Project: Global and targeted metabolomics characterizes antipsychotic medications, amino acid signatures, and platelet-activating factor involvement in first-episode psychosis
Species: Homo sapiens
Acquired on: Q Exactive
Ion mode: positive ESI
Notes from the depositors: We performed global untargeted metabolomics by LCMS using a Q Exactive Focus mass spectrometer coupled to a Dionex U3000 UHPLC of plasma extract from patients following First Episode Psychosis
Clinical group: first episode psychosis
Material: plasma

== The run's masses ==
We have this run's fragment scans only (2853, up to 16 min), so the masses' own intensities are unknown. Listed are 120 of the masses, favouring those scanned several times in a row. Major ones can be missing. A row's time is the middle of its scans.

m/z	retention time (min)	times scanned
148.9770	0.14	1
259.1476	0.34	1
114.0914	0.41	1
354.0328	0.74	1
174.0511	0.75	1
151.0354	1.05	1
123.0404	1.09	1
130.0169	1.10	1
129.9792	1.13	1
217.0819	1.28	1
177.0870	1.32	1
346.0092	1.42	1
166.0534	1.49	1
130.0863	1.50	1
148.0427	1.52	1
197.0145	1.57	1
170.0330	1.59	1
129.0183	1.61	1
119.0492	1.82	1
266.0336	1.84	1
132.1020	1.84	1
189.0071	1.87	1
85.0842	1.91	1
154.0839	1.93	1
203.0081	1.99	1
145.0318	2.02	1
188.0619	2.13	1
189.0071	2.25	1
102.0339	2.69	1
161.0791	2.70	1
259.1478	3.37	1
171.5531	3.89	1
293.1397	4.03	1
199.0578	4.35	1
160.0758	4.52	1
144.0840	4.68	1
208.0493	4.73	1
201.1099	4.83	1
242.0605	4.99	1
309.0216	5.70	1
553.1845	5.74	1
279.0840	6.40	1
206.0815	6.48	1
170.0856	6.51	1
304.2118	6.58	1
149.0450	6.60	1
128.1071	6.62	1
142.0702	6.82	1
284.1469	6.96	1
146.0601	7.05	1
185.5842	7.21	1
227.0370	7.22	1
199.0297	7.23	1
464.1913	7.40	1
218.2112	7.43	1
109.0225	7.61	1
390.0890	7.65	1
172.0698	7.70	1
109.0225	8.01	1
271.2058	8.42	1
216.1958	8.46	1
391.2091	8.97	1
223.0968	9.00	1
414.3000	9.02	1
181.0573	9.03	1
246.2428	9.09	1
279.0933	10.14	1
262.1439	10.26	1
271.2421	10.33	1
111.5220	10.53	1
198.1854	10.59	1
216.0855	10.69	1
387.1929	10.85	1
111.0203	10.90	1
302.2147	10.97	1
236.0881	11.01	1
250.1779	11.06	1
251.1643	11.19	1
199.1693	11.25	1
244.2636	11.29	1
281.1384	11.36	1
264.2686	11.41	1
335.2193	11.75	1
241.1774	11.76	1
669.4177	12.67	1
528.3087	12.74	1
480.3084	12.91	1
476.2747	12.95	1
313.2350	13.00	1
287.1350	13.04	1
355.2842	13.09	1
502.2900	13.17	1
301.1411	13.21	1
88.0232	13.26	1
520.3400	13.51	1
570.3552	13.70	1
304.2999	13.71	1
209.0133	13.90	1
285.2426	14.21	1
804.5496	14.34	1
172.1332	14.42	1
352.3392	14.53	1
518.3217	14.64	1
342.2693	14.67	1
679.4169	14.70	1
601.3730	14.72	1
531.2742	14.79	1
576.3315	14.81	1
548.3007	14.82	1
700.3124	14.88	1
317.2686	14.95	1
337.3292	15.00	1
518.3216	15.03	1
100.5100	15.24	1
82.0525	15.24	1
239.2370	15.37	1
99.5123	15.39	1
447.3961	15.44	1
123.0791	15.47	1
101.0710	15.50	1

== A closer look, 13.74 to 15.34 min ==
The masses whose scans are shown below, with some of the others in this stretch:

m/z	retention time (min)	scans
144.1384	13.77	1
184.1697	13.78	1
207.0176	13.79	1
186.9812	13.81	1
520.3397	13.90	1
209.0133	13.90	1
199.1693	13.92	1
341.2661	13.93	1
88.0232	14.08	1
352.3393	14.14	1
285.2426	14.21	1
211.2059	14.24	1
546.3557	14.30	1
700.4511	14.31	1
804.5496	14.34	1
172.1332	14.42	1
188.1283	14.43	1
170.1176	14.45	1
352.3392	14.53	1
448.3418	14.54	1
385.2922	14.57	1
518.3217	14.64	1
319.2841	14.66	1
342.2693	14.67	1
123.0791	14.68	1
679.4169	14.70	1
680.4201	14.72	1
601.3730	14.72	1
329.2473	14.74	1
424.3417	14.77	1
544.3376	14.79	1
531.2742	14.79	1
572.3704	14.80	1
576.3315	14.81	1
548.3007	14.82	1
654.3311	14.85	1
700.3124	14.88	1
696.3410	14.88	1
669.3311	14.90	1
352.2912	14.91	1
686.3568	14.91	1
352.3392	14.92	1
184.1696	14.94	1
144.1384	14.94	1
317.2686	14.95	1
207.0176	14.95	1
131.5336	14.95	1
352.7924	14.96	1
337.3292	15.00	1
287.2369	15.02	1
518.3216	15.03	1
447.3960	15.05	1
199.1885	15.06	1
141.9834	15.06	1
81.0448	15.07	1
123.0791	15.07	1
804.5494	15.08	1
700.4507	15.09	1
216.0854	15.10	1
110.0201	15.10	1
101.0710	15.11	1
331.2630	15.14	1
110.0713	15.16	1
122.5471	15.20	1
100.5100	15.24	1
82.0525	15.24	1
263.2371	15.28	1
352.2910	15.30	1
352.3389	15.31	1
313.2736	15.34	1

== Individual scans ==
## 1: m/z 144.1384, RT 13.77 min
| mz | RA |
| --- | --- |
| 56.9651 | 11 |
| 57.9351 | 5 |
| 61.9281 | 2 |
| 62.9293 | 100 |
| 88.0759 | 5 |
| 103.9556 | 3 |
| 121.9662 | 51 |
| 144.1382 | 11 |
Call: Composition C8H18NO+; not identified further. A better scan would help confirm this. Much of the strong signal is not assigned to this ion.

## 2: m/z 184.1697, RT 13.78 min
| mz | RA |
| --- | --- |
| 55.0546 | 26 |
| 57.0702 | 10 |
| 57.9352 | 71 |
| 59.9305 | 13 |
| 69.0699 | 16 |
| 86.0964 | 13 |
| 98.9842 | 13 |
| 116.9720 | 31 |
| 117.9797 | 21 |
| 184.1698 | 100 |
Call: Tentative composition C11H22NO+.

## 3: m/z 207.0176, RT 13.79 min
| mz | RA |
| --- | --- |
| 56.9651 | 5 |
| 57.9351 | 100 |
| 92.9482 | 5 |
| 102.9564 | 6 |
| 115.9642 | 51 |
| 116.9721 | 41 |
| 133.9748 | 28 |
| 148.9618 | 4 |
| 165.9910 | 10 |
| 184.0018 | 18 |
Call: Reads as inorganic or metal-containing ion.

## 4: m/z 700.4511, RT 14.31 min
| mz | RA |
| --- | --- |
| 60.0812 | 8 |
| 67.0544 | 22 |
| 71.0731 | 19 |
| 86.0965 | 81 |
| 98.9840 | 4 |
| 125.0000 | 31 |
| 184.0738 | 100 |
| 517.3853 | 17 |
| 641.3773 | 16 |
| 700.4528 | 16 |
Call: Neutral losses: C3H9N to 641.3773. Small ions: 86.0965 C5H12N+, 67.0544 C5H7+, 60.0812 C3H10N+. Tentative formulas, best first: C35H68NNaO9P+, score 0.28. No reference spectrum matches.

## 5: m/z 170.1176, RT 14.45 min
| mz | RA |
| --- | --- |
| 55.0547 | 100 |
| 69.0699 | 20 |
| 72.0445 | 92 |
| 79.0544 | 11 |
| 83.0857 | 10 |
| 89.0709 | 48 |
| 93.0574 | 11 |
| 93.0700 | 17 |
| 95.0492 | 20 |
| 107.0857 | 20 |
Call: Likely formula C9H15NO2 ([M+H]+, ion C9H16NO2+).
Peak formulas, by exact mass:
107.0857 C8H11+ (CH5NO2 lost)
95.0492 C6H7O+ (C3H9NO lost)
93.0700 C7H9+ (C2H7NO2 lost)
93.0574 C6H7N+•
83.0857 C6H11+ (C3H5NO2 lost)
79.0544 C6H7+ (C3H9NO2 lost)
72.0445 C3H6NO+ (C6H10O lost)
69.0699 C5H9+
55.0547 C4H7+

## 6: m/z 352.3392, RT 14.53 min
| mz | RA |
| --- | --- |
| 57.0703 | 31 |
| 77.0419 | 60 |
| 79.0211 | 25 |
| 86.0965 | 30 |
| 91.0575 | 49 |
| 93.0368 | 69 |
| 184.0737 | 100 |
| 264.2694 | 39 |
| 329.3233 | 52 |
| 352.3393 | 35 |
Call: Small ions: 86.0965 C5H12N+, 57.0703 C4H9+. Formula: undetermined. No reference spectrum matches.

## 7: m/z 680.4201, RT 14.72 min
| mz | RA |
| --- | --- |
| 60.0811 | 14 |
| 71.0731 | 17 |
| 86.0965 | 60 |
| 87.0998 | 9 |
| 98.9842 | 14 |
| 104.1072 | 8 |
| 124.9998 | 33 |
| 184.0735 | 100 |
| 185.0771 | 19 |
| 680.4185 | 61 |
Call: Small ions: 104.1072 C5H14NO+, 86.0965 C5H12N+, 60.0811 C3H10N+. Formula: undetermined. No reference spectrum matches.

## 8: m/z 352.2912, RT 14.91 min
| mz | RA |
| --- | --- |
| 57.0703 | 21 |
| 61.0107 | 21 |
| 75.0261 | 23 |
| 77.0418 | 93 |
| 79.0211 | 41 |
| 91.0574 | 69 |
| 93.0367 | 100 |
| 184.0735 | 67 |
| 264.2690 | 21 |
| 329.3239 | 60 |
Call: Small ions: 57.0703 C4H9+. Formula: undetermined. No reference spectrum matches.

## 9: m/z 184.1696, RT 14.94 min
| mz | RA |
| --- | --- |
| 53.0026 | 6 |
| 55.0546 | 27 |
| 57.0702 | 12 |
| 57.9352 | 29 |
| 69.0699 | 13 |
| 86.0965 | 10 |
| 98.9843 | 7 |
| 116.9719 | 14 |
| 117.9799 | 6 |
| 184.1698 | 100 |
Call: Tentative composition C11H22NO+.
Peak formulas, by exact mass:
184.1698 C11H22NO+ (precursor)
86.0965 C5H12N+ (C6H10O lost)
69.0699 C5H9+
57.0702 C4H9+
55.0546 C4H7+
53.0026 C3HO+

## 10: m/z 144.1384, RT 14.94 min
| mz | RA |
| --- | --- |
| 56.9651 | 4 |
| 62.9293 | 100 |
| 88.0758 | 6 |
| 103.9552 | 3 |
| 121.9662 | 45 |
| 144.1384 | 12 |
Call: Tentative composition C8H18NO+. This spectrum alone may not be enough to confirm it. Much of the strong signal is not assigned to this ion.

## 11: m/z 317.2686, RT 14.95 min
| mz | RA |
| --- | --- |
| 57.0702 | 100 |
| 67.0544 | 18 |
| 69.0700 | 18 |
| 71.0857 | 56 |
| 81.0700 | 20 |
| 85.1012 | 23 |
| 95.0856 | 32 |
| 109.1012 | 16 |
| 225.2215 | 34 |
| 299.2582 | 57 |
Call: A weak lead: MG 15:0, C18H36O4, [M+H]+.
Peak formulas, by exact mass:
299.2582 C18H35O3+ (H2O lost)
225.2215 C15H29O+ (C3H8O3 lost)
109.1012 C8H13+
95.0856 C7H11+
85.1012 C6H13+
81.0700 C6H9+
71.0857 C5H11+
69.0700 C5H9+
67.0544 C5H7+
57.0702 C4H9+

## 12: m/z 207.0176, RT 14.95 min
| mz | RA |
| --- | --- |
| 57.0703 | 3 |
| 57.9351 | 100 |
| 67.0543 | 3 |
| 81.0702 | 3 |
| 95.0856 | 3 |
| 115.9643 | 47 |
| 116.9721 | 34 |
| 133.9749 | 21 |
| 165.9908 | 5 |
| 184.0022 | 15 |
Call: Reads as inorganic or metal-containing ion.

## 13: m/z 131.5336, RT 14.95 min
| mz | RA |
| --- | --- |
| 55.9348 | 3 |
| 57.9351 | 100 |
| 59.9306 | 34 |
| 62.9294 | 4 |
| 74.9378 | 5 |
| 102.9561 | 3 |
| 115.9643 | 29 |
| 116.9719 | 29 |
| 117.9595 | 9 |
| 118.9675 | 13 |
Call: Reads as inorganic or metal-containing ion.

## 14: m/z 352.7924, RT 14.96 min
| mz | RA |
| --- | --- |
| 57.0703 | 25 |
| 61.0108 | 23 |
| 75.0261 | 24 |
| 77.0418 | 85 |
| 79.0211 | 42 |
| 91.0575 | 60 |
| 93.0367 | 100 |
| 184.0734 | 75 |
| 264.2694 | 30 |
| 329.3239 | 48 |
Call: Small ions: 57.0703 C4H9+. Formula: undetermined. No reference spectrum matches.

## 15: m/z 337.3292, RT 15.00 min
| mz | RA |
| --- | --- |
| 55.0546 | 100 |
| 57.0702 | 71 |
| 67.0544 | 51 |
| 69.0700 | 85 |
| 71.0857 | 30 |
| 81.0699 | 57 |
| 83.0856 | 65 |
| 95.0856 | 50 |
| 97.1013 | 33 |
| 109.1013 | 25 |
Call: Tentative composition C22H42NO+. What was isolated is the M+1 isotope of that ion.

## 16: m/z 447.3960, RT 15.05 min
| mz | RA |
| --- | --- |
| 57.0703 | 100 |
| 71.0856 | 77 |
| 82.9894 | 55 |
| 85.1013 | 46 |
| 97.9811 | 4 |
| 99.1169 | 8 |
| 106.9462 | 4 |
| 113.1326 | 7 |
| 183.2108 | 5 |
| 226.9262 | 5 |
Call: Likely formula C26H55O3P ([M+H]+, ion C26H56O3P+).
Peak formulas, by exact mass:
183.2108 C13H27+
113.1326 C8H17+
99.1169 C7H15+
85.1013 C6H13+
82.9894 H4O3P+
71.0856 C5H11+
57.0703 C4H9+

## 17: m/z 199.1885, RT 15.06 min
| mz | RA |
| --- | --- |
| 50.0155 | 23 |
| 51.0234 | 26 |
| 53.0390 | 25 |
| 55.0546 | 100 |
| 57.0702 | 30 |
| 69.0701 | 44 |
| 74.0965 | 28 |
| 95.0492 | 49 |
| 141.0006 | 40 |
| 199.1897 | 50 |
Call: Likely formula C12H23NO ([M+H]+, ion C12H24NO+). What was isolated is the M+1 isotope of that ion.

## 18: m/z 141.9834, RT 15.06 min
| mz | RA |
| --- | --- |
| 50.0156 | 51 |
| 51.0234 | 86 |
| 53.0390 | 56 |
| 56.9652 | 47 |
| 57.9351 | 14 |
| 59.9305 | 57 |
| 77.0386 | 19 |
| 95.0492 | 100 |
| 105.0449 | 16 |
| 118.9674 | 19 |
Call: Formula: undetermined. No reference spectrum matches.

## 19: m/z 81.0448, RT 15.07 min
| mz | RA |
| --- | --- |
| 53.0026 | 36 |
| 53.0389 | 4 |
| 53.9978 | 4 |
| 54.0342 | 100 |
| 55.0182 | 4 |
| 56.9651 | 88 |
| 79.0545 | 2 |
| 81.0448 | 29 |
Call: Tentatively Pyrazine, c1cnccn1 (C4H4N2, [M+H]+).

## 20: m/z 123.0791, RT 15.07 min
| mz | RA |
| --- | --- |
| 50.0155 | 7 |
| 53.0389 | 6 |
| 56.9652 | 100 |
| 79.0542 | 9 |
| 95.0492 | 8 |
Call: Small ions: 95.0492 C6H7O+, 79.0542 C6H7+, 53.0389 C4H5+. Formula: undetermined. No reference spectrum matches.

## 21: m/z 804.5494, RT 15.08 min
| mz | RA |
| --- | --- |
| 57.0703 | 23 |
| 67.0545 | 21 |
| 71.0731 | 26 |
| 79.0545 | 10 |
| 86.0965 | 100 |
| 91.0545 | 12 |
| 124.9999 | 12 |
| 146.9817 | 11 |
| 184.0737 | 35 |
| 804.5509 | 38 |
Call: Likely formula C46H78NO8P ([M+H]+, ion C46H79NO8P+). Class: Glycerophospholipids. A better scan would help confirm this.
Peak formulas, by exact mass:
804.5509 C46H79NO8P+ (precursor)
184.0737 C5H15NO4P+
124.9999 C2H6O4P+
91.0545 C7H7+
86.0965 C5H12N+
79.0545 C6H7+
67.0545 C5H7+
57.0703 C4H9+

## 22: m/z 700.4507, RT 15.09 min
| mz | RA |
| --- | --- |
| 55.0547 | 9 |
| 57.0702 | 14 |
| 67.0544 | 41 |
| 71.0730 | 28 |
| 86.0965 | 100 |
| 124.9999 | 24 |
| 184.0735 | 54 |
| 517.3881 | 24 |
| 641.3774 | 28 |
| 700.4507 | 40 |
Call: Neutral losses: C3H9N to 641.3774. Small ions: 86.0965 C5H12N+, 67.0544 C5H7+, 57.0702 C4H9+, 55.0547 C4H7+. Tentative formulas, best first: C35H68NNaO9P+, score 0.19. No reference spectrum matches.

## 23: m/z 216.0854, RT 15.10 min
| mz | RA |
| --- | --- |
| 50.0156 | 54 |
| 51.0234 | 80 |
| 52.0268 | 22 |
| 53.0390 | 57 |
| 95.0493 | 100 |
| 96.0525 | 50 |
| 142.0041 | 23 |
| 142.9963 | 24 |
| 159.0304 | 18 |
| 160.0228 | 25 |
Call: Neutral losses: C4H8 to 160.0228. Small ions: 95.0493 C6H7O+, 53.0390 C4H5+, 51.0234 C4H3+. Formula: undetermined. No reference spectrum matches.

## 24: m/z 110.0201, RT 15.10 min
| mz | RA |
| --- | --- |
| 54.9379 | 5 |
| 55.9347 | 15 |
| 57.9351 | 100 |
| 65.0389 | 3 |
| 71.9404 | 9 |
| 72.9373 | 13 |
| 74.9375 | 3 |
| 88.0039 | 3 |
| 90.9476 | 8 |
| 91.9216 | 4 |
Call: Reads as inorganic or metal-containing ion.

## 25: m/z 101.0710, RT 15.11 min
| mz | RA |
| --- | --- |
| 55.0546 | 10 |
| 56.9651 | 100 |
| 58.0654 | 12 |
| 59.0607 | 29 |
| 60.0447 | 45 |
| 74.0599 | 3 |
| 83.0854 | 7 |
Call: Composition C4H9N2O+; not identified further. Much of the strong signal is not assigned to this ion.

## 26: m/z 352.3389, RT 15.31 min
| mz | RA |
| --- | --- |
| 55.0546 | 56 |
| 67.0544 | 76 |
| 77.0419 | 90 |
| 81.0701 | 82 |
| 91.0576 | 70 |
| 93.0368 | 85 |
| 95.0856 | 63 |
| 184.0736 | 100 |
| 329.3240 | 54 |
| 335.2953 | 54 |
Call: Small ions: 95.0856 C7H11+, 81.0701 C6H9+, 67.0544 C5H7+, 55.0546 C4H7+. Formula: undetermined. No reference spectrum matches.

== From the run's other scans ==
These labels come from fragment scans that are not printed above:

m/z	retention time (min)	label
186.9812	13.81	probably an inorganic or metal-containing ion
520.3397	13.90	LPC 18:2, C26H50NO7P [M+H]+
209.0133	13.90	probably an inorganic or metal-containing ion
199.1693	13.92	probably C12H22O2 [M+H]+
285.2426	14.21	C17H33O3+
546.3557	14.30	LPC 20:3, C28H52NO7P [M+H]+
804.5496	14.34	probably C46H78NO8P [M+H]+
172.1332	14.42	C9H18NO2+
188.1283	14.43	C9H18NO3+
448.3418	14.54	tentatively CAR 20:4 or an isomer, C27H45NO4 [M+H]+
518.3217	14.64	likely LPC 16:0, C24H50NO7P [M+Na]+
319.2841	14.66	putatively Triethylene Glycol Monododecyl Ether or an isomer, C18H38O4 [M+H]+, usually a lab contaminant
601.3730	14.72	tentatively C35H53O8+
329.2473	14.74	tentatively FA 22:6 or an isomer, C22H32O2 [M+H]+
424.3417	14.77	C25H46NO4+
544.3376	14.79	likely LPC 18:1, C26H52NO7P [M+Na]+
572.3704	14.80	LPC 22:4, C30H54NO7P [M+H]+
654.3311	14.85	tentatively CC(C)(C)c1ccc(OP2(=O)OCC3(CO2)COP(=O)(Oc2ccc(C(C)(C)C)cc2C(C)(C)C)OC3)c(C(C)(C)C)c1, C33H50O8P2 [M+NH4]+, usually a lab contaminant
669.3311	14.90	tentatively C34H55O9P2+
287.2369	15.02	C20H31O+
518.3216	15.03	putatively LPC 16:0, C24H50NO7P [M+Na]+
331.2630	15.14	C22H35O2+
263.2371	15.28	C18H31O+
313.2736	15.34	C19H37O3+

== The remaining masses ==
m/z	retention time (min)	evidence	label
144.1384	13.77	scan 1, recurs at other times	probably C8H18NO+ (the spectrum may be mixed) (perhaps background, or a peak's tail)
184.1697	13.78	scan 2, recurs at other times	tentatively C11H22NO+ (perhaps background, or a peak's tail)
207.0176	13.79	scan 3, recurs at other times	probably an inorganic or metal-containing ion (perhaps background, or a peak's tail)
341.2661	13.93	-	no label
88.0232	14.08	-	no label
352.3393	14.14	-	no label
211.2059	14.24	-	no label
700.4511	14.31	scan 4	no label
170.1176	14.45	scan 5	probably C9H15NO2 [M+H]+
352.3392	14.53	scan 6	no label
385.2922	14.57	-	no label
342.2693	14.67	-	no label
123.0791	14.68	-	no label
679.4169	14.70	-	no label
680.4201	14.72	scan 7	no label
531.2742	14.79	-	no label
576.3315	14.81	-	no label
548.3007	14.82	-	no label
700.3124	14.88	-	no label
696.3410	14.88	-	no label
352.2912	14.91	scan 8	no label
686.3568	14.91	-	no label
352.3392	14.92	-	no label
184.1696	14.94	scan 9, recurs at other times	tentatively C11H22NO+ (perhaps background, or a peak's tail)
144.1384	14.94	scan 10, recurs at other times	tentatively C8H18NO+ (the spectrum may be mixed) (perhaps background, or a peak's tail)
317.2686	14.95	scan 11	tentatively MG 15:0, C18H36O4 [M+H]+
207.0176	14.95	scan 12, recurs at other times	probably an inorganic or metal-containing ion (perhaps background, or a peak's tail)
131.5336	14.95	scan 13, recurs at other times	probably an inorganic or metal-containing ion (perhaps background, or a peak's tail)
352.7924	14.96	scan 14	no label
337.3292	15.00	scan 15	perhaps an isotope peak of C22H42NO+
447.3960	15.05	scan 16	probably C26H55O3P [M+H]+
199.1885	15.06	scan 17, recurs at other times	perhaps an isotope peak of C12H24NO+ (perhaps background, or a peak's tail)
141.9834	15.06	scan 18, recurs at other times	no label (perhaps background, or a peak's tail)
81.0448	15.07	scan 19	tentatively Pyrazine, C4H4N2 [M+H]+
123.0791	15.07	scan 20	no label
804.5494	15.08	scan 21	probably C46H78NO8P [M+H]+
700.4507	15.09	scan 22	no label
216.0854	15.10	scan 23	no label
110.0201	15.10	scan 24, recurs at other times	probably an inorganic or metal-containing ion (perhaps background, or a peak's tail)
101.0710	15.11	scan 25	probably C4H9N2O+ (the spectrum may be mixed)
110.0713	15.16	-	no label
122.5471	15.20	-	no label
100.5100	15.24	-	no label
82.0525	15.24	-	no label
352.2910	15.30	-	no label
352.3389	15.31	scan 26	no label